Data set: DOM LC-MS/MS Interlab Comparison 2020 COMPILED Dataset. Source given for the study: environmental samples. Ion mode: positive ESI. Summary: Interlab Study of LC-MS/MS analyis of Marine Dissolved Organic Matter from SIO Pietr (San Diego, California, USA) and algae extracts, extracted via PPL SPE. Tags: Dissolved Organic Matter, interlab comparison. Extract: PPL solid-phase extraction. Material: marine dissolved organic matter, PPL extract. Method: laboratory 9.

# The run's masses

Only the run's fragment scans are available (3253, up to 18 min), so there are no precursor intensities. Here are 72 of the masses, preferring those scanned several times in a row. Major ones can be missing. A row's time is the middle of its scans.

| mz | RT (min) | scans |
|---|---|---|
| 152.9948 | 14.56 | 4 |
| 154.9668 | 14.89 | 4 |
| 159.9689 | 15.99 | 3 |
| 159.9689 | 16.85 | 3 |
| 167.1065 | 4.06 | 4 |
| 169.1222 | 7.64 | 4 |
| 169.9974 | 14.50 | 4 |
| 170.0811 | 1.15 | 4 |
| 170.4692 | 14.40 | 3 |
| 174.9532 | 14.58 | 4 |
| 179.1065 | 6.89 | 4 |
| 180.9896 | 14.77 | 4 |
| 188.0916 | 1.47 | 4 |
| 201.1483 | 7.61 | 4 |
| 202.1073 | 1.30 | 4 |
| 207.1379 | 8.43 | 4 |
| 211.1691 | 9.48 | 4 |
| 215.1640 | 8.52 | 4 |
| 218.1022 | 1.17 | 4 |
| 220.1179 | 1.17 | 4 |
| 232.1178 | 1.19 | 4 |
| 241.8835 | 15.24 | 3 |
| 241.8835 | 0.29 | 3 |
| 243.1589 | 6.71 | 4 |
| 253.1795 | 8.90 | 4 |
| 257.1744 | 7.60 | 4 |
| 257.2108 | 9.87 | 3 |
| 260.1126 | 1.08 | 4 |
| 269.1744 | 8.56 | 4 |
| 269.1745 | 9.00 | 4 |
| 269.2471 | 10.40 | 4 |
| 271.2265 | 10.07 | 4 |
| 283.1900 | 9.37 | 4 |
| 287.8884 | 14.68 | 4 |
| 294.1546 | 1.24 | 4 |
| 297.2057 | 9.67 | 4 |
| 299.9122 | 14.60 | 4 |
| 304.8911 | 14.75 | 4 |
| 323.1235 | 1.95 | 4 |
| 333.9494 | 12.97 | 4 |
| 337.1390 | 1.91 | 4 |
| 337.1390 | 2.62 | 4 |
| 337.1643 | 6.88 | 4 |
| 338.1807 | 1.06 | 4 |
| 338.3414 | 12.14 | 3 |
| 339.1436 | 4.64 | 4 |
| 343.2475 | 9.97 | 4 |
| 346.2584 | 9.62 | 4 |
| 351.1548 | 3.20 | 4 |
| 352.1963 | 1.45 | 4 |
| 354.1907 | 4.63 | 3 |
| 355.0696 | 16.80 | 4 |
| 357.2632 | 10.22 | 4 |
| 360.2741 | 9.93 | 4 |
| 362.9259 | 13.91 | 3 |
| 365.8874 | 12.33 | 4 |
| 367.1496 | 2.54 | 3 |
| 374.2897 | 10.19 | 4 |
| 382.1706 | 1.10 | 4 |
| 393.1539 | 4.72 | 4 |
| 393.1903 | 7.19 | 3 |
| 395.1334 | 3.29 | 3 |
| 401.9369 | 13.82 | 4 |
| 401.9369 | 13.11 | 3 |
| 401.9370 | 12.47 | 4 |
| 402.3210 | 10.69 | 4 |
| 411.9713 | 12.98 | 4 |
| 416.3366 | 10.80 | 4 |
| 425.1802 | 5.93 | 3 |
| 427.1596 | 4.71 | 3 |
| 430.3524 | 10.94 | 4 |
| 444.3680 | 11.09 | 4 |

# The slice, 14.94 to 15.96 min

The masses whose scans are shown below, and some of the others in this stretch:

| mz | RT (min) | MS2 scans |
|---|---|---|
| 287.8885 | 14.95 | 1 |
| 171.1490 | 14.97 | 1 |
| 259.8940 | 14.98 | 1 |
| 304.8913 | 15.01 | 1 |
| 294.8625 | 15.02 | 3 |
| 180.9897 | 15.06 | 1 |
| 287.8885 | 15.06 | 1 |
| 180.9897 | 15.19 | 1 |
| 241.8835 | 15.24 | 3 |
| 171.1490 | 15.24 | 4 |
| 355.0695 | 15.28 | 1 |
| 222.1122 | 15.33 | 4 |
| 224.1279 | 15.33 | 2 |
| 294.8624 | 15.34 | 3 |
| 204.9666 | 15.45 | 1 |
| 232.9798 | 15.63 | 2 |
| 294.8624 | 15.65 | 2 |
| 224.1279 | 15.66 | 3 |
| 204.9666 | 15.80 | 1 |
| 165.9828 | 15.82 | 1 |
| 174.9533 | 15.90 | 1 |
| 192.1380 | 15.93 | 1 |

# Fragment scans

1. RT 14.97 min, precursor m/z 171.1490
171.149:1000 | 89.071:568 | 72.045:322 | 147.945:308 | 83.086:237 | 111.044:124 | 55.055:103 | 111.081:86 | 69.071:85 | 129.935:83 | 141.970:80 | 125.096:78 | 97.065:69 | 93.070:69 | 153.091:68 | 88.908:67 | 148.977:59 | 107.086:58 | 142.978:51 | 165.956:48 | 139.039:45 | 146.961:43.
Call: Ion C9H19N2O+, likely [M+H]+ of C9H18N2O; structure open.
Peak formulas, by exact mass: 55.055 C4H7+ loss of C5H12N2O; 69.071 C5H9+ loss of C4H10N2O; 72.045 C3H6NO+ loss of C6H13N; 83.086 C6H11+ loss of C3H8N2O; 89.071 C3H9N2O+ loss of C6H10; 93.070 C7H9+; 97.065 C6H9O+ loss of C3H10N2; 107.086 C8H11+; 111.081 C7H11O+ loss of C2H8N2; 125.096 C8H13O+ loss of CH6N2; 171.149 precursor

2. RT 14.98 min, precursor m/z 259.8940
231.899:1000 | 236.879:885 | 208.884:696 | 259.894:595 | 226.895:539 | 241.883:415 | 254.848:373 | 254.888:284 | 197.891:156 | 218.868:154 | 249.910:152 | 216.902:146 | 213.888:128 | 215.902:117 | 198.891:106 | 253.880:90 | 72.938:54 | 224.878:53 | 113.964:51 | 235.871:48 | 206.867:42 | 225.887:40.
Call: Reads as inorganic or metal-containing ion.

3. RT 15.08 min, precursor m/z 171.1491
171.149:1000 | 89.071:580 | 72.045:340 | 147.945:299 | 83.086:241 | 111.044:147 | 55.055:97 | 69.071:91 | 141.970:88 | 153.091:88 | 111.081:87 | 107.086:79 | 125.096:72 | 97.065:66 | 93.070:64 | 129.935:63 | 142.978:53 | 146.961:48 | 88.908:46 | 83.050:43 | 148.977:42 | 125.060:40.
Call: Ion C9H19N2O+, likely [M+H]+ of C9H18N2O; structure open.
Peak formulas, by exact mass: 55.055 C4H7+ loss of C5H12N2O; 69.071 C5H9+ loss of C4H10N2O; 72.045 C3H6NO+ loss of C6H13N; 83.050 C5H7O+ loss of C4H12N2; 83.086 C6H11+ loss of C3H8N2O; 89.071 C3H9N2O+ loss of C6H10; 93.070 C7H9+; 97.065 C6H9O+ loss of C3H10N2; 107.086 C8H11+; 111.081 C7H11O+ loss of C2H8N2; 125.096 C8H13O+ loss of CH6N2; 171.149 precursor

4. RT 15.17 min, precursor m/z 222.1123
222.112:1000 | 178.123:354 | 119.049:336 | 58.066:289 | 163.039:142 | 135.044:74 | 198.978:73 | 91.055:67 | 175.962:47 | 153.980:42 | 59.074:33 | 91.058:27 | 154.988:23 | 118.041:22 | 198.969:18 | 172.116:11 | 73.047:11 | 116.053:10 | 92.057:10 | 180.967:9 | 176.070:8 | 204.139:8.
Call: Composition C12H16NO3+; not identified further.
Chance of each structure for C12H16NO3 [M]+: C[N+](C)(C)CC(=O)c1ccc(C(=O)O)cc1 (in silico), p=0.09; C[N+](C)(C)C(C(=O)O)C(=O)c1ccccc1 (in silico), p=0.07; other, p=0.84
Peak formulas, by exact mass: 58.066 C3H8N+ loss of C9H8O3; 91.055 C7H7+ loss of C5H9NO3; 119.049 C8H7O+ loss of C4H9NO2; 135.044 C8H7O2+ loss of C4H9NO; 163.039 C9H7O3+ loss of C3H9N; 178.123 C11H16NO+ loss of CO2; 222.112 precursor

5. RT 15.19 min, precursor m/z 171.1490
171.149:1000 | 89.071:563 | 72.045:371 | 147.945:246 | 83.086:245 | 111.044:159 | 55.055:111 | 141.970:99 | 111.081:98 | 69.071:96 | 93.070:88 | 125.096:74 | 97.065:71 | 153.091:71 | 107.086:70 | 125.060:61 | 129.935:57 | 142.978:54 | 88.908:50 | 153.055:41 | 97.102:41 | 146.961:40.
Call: Ion C9H19N2O+, likely [M+H]+ of C9H18N2O; structure open.
Peak formulas, by exact mass: 55.055 C4H7+ loss of C5H12N2O; 69.071 C5H9+ loss of C4H10N2O; 72.045 C3H6NO+ loss of C6H13N; 83.086 C6H11+ loss of C3H8N2O; 89.071 C3H9N2O+ loss of C6H10; 93.070 C7H9+; 97.065 C6H9O+ loss of C3H10N2; 97.102 C7H13+ loss of C2H6N2O; 107.086 C8H11+; 111.081 C7H11O+ loss of C2H8N2; 125.096 C8H13O+ loss of CH6N2; 171.149 precursor

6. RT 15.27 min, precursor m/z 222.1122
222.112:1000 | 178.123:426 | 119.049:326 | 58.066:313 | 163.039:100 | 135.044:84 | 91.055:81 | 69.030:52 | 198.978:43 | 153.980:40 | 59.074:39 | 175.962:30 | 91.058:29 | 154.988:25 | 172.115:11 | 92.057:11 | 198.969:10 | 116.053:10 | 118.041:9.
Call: Composition C12H16NO3+; not identified further.
Chance of each structure for C12H16NO3 [M]+: C[N+](C)(C)CC(=O)c1ccc(C(=O)O)cc1 (in silico), p=0.09; C[N+](C)(C)C(C(=O)O)C(=O)c1ccccc1 (in silico), p=0.07; other, p=0.84
Peak formulas, by exact mass: 58.066 C3H8N+ loss of C9H8O3; 91.055 C7H7+ loss of C5H9NO3; 119.049 C8H7O+ loss of C4H9NO2; 135.044 C8H7O2+ loss of C4H9NO; 163.039 C9H7O3+ loss of C3H9N; 178.123 C11H16NO+ loss of CO2; 222.112 precursor

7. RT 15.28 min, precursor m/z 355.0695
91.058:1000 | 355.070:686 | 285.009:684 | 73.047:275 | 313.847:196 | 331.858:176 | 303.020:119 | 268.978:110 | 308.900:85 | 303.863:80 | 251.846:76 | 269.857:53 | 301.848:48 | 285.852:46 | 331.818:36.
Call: Reads as siloxane background ion.

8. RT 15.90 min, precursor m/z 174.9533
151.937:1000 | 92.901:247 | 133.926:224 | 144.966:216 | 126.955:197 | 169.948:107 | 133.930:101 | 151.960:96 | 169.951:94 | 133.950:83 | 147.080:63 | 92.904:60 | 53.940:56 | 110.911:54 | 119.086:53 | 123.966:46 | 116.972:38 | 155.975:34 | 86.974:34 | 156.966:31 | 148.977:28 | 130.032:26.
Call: Reads as inorganic or metal-containing ion.

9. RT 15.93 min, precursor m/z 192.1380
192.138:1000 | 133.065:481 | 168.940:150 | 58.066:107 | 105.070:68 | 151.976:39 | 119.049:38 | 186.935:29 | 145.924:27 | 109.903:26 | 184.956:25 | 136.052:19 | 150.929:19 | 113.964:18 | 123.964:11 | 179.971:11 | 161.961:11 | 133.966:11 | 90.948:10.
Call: Composition C12H18NO+; not identified further.
Chance of each structure for C12H18NO [M]+: trimethyl-[2-(4-methylphenyl)-2-oxoethyl]azanium, Cc1ccc(C(=O)C[N+](C)(C)C)cc1, p=0.41; (4-acetylphenyl)methyl-trimethylazanium, CC(=O)c1ccc(C[N+](C)(C)C)cc1, p=0.07; other, p=0.52
Peak formulas, by exact mass: 58.066 C3H8N+ loss of C9H10O; 105.070 C8H9+ loss of C4H9NO; 119.049 C8H7O+ loss of C4H11N; 133.065 C9H9O+ loss of C3H9N; 192.138 precursor

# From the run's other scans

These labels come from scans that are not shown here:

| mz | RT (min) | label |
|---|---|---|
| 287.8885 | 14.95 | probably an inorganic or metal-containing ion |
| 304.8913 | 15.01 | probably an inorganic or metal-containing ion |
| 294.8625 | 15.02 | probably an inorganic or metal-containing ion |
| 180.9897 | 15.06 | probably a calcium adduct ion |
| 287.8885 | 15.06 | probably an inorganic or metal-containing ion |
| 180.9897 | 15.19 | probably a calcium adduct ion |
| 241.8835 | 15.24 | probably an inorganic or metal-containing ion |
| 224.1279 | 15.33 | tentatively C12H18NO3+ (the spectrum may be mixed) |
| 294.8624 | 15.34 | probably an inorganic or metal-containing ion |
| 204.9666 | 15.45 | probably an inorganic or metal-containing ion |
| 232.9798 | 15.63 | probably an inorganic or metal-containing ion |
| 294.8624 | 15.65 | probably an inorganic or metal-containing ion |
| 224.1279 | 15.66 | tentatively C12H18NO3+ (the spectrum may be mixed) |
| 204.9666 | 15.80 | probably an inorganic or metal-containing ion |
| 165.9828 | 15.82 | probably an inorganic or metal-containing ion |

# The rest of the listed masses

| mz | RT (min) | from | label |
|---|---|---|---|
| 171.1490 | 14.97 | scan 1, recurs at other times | probably C9H18N2O [M+H]+ (perhaps background, or a peak's tail) |
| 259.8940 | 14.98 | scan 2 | probably an inorganic or metal-containing ion |
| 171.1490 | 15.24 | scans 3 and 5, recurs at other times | probably C9H18N2O [M+H]+ (perhaps background, or a peak's tail) |
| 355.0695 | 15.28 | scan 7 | probably a siloxane background ion |
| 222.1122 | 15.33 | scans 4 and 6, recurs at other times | C12H16NO3+ (perhaps background, or a peak's tail) |
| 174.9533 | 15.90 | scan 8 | probably an inorganic or metal-containing ion |
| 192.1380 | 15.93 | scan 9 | C12H18NO+ |